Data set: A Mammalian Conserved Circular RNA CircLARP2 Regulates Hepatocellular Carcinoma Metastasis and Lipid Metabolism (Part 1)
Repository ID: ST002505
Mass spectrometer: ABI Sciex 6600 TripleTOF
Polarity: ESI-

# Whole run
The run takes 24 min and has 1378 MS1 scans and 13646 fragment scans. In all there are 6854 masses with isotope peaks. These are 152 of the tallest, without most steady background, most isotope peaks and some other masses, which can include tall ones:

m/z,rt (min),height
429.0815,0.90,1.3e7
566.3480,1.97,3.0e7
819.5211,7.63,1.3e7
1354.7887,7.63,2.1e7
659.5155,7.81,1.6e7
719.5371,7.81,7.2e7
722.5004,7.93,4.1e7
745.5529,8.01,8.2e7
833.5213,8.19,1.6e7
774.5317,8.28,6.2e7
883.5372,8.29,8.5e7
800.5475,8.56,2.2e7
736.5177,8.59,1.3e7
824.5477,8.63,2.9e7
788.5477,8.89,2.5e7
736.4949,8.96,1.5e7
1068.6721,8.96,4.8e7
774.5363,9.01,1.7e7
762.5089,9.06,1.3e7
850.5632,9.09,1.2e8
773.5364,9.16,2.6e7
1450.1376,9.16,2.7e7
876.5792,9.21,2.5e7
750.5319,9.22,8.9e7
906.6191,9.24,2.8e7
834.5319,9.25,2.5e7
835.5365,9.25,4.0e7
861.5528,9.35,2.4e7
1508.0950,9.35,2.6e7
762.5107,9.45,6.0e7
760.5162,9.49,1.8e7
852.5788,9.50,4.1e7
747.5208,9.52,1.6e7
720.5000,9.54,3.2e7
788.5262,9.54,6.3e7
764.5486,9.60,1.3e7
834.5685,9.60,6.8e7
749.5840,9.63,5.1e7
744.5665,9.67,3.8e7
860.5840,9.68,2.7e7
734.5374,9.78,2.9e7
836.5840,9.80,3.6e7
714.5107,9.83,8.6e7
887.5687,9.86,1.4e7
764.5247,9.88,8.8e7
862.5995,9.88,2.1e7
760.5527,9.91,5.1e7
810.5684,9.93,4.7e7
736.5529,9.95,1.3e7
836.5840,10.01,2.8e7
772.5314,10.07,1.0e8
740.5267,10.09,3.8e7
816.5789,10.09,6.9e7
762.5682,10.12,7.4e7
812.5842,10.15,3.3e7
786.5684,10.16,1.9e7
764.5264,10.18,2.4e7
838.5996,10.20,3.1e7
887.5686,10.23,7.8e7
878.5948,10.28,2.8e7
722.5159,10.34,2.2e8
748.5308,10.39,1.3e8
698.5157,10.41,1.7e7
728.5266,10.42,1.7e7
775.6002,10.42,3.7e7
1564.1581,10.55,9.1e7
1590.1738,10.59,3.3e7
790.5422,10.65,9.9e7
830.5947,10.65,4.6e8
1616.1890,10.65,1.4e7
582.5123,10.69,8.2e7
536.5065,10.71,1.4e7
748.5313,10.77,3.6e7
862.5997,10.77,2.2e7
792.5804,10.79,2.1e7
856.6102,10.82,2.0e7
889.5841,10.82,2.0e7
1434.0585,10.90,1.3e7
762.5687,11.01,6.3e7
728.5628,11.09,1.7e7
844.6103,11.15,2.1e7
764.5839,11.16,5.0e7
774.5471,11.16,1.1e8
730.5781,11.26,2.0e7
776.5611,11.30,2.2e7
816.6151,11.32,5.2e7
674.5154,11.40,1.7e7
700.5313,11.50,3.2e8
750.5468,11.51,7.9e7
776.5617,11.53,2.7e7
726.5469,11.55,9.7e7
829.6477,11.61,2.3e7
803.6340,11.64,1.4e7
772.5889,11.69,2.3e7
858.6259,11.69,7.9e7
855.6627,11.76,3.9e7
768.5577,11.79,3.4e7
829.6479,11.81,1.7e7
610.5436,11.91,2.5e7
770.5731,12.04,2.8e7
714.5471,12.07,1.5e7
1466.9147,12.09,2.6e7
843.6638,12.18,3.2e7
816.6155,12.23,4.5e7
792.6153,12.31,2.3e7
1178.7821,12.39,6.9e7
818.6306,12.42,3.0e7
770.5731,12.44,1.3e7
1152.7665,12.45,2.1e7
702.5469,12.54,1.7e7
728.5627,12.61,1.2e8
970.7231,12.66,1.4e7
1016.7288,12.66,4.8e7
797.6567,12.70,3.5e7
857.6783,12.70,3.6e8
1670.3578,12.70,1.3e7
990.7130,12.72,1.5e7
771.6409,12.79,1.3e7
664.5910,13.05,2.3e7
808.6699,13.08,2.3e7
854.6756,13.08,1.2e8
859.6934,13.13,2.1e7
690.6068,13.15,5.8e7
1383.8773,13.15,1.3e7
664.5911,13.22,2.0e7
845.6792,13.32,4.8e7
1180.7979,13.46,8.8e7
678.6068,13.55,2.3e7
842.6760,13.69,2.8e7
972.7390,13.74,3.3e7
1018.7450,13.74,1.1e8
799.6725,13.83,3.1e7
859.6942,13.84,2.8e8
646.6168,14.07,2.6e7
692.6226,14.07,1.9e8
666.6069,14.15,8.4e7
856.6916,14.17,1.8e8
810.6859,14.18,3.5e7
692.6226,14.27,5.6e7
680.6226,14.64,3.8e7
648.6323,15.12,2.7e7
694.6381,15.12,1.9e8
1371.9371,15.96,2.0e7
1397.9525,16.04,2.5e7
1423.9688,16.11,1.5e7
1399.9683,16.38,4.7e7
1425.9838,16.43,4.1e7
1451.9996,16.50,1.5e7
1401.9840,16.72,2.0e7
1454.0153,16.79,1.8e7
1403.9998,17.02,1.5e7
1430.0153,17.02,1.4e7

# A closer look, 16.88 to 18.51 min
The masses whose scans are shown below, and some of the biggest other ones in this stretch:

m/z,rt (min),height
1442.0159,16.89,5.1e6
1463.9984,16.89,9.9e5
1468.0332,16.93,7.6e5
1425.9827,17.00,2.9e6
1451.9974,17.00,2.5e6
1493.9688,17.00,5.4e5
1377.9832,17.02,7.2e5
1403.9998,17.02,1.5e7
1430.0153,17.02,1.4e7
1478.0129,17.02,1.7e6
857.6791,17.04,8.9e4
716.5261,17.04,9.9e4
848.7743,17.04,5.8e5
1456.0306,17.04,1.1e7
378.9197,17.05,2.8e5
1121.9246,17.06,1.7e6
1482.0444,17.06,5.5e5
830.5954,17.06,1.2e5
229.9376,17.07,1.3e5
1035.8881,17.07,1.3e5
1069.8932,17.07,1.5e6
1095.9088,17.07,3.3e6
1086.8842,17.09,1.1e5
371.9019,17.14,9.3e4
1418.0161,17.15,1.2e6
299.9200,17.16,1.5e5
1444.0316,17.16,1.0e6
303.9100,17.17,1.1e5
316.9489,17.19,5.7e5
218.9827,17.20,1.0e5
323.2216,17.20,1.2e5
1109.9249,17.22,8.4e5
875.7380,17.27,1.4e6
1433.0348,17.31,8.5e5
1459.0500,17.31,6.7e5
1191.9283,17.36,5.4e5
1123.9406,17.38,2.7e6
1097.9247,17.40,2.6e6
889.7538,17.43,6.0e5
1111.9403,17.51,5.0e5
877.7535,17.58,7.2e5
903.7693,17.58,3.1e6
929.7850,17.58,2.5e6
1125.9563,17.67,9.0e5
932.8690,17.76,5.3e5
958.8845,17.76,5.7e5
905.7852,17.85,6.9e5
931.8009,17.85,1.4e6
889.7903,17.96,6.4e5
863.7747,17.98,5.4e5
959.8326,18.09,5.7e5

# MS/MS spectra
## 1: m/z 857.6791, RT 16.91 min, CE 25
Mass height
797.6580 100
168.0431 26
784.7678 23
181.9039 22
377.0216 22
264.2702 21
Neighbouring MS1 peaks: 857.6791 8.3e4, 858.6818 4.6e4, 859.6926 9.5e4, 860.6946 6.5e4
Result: Lipid: SM 42:2;O2 (C47H93N2O6P, [M+HCOO]-).
Annotated peaks: 797.6580 C46H90N2O6P- (C2H4O2 lost) | 264.2702 C18H34N- | 168.0431 C4H11NO4P-

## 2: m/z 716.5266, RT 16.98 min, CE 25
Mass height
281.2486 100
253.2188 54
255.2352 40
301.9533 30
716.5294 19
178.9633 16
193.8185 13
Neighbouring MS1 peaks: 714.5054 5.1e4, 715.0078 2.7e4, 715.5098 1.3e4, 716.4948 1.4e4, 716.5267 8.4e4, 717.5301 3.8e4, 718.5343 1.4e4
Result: Ion C39H75NO8P-, likely [M-H]- of C39H76NO8P; structure open. Estimated probability 0.99.
Annotated peaks: 716.5294 C39H75NO8P- (precursor) | 281.2486 C18H33O2- | 253.2188 C16H29O2- | 178.9633 C3H2NO6P-•

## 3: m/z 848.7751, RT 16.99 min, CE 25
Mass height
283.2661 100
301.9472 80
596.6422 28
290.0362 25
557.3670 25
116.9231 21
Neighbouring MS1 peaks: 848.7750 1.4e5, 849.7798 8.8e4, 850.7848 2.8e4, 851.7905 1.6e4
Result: Best ion formula, uncertain: C53H102NO6-. This scan alone may not settle the call.

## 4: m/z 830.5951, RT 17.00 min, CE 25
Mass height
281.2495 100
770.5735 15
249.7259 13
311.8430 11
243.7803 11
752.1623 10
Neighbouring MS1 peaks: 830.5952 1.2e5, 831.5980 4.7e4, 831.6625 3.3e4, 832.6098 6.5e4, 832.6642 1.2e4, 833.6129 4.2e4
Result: [M+HCOO]- of PC 18:1_18:1, C44H84NO8P (rule-based lipid annotation).
Annotated peaks: 770.5735 C43H81NO8P- (C2H4O2 lost) | 281.2495 C18H33O2-

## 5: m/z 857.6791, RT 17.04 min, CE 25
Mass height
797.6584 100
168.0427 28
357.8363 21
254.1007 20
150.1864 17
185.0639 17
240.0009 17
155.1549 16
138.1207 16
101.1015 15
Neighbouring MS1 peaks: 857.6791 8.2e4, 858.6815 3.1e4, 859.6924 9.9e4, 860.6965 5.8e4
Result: SM 42:2;O2, C47H93N2O6P, [M+HCOO]-; sphingomyelin by its class-specific fragments.
Annotated peaks: 797.6584 C46H90N2O6P- (C2H4O2 lost) | 168.0427 C4H11NO4P- | 155.1549 C9H19N2-

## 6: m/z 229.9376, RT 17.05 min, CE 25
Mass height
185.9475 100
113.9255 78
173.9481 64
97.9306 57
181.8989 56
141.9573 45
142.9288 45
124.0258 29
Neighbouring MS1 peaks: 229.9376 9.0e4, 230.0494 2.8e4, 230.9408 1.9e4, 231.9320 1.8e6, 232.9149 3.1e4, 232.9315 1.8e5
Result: Reads as inorganic or metal-containing ion. Estimated probability 0.80.

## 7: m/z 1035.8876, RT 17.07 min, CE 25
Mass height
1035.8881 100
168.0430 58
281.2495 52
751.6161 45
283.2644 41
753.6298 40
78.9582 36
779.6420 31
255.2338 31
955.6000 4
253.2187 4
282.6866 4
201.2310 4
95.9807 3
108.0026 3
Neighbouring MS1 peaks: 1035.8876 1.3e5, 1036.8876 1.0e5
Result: Best ion formula, uncertain: C62H120N2O7P-. This ion alone may not settle the call. Estimated probability 0.57.
Annotated peaks: 1035.8881 C62H120N2O7P- (precursor) | 753.6298 C44H86N2O5P- | 751.6161 C44H84N2O5P- | 283.2644 C18H35O2- | 281.2495 C18H33O2- | 255.2338 C16H31O2- | 253.2187 C16H29O2- | 168.0430 C4H11NO4P-

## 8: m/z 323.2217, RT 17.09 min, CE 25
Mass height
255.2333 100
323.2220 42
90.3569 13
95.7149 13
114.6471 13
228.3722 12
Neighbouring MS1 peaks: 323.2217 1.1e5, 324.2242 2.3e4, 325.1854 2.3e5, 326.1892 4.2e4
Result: Best ion formula, uncertain: C17H32NaO4-. This ion alone may not settle the call. Estimated probability 0.88.
Annotated peaks: 323.2220 C17H32NaO4- (precursor) | 255.2333 C16H31O2- (CHNaO2 lost)

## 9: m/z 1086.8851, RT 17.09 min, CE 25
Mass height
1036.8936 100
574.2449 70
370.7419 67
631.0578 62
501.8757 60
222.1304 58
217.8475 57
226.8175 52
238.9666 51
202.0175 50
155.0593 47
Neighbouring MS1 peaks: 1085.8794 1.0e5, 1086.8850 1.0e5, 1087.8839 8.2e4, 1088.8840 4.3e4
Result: Best ion formula, uncertain: C70H117O8-. What was isolated is the M+1 isotope of that ion.

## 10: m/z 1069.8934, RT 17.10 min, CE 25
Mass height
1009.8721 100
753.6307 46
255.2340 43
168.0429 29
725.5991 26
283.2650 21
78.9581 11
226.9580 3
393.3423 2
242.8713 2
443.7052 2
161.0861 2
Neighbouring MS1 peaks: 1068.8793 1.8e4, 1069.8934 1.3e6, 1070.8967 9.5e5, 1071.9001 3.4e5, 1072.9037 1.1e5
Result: Best ion formula, uncertain: C62H122N2O9P-. Estimated probability 0.50.
Candidates for C61H122N2O7P [M+HCOO]-, with the chance of each: CCCCCCCCCCCCCC=CC(OC(=O)CCCCCCCCCCCCCCC)C(COP(=O)(O)OCC[N+](C)(C)C)NC(=O)CCCCCCCCCCCCCCCCCCCCC 0.07 | CCCCCCCCCCCC=CC(OC(=O)CCCCCCCCCCCCCCC)C(COP(=O)(O)OCC[N+](C)(C)C)NC(=O)CCCCCCCCCCCCCCCCCCCCCCC 0.05 | something else 0.88
Annotated peaks: 1009.8721 C60H118N2O7P- (C2H4O2 lost) | 753.6307 C44H86N2O5P- | 725.5991 C42H82N2O5P- | 283.2650 C18H35O2- | 255.2340 C16H31O2- | 168.0429 C4H11NO4P-

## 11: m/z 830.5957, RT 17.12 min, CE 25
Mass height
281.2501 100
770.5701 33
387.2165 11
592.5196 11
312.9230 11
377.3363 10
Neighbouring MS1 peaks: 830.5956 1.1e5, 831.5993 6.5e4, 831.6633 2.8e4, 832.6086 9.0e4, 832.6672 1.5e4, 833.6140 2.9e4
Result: Lipid: PC 18:1_18:1 (C44H84NO8P, [M+HCOO]-).
Annotated peaks: 387.2165 C16H36O8P- | 281.2501 C18H33O2-

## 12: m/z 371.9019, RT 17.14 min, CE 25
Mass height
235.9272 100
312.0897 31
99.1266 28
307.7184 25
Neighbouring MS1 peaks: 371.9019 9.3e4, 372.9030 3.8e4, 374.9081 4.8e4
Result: Reads as inorganic or metal-containing ion. This scan alone may not settle the call. Estimated probability 0.78.

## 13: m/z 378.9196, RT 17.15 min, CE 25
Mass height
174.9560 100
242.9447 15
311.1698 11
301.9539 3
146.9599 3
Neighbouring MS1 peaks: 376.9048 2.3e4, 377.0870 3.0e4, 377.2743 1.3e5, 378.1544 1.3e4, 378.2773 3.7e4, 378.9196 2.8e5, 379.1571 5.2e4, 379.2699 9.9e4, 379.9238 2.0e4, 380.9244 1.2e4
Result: Reads as inorganic or metal-containing ion. Estimated probability 0.80.

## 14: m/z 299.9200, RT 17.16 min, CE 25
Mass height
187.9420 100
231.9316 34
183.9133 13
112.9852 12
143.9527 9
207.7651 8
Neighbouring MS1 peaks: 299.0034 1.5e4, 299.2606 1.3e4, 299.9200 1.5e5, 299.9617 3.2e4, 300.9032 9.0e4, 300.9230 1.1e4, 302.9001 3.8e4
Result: Reads as inorganic or metal-containing ion. Estimated probability 0.80.

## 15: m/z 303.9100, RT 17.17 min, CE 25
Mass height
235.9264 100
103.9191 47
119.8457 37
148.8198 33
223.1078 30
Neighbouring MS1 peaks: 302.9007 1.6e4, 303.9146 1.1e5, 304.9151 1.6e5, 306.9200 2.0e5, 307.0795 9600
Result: Reads as inorganic or metal-containing ion. Estimated probability 0.65.

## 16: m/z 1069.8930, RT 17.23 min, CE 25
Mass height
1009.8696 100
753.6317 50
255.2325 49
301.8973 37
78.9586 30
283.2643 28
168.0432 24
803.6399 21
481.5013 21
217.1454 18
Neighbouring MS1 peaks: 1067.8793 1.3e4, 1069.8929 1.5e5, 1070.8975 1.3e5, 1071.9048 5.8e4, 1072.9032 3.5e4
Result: Best ion formula, uncertain: C62H122N2O9P-. Estimated probability 0.50.
Annotated peaks: 1009.8696 C60H118N2O7P- (C2H4O2 lost) | 753.6317 C44H86N2O5P- | 481.5013 C32H65O2- | 283.2643 C18H35O2- | 217.1454 C11H21O4- | 168.0432 C4H11NO4P- | 78.9586 O3P-

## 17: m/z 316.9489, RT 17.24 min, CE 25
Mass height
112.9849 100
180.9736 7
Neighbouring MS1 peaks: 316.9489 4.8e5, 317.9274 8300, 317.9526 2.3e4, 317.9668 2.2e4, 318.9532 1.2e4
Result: Reads as inorganic or metal-containing ion. Estimated probability 0.65.

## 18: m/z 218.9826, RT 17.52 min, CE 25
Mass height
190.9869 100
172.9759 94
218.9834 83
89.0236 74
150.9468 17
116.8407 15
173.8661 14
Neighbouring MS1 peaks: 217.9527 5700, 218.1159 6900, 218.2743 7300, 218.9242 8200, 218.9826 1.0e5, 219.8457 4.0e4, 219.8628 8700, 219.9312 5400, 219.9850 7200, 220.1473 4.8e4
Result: Reads as inorganic or metal-containing ion. Estimated probability 0.80.

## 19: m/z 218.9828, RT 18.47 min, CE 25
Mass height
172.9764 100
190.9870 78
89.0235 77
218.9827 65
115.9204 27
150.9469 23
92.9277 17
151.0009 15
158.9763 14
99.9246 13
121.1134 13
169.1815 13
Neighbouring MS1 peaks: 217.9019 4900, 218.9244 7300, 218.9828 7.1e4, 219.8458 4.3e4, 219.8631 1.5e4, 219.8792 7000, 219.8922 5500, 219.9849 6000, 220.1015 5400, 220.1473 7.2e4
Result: Reads as inorganic or metal-containing ion. Estimated probability 0.80.

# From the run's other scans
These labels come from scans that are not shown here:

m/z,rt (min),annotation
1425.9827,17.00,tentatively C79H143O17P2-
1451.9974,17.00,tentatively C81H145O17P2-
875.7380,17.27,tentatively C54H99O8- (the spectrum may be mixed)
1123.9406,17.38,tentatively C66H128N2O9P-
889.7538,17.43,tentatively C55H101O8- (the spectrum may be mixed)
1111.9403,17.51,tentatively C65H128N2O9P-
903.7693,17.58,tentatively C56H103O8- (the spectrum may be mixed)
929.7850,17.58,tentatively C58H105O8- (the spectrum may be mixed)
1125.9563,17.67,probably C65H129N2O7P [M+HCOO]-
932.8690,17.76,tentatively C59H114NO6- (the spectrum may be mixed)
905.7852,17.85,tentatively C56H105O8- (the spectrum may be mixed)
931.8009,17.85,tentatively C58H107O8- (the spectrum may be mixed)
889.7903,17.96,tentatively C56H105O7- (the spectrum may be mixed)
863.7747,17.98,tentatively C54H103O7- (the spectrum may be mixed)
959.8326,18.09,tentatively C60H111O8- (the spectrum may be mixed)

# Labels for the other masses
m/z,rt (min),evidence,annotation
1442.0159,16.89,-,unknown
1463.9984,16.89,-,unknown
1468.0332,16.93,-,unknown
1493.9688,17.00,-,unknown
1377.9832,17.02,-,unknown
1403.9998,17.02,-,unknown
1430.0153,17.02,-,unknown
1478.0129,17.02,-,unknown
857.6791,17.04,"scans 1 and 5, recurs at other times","SM 42:2;O2, C47H93N2O6P [M+HCOO]- (perhaps background, or a peak's tail)"
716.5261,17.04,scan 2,probably C39H76NO8P [M-H]-
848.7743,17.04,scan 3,tentatively C53H102NO6-
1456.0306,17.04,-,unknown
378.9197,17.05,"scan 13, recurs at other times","probably an inorganic or metal-containing ion (perhaps background, or a peak's tail)"
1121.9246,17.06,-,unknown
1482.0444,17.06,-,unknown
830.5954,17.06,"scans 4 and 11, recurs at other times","PC 18:1_18:1, C44H84NO8P [M+HCOO]- (perhaps background, or a peak's tail)"
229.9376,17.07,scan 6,probably an inorganic or metal-containing ion
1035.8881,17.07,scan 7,tentatively C62H120N2O7P-
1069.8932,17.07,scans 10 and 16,tentatively C62H122N2O9P-
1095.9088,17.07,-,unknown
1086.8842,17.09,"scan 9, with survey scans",probably an isotope peak of 1085.8793
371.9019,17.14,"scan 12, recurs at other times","probably an inorganic or metal-containing ion (perhaps background, or a peak's tail)"
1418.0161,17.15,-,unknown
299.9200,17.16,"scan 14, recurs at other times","probably an inorganic or metal-containing ion (perhaps background, or a peak's tail)"
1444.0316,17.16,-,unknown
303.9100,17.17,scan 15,probably an inorganic or metal-containing ion
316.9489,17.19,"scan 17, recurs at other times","probably an inorganic or metal-containing ion (perhaps background, or a peak's tail)"
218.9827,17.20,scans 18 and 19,probably an inorganic or metal-containing ion
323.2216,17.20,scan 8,tentatively C17H32NaO4-
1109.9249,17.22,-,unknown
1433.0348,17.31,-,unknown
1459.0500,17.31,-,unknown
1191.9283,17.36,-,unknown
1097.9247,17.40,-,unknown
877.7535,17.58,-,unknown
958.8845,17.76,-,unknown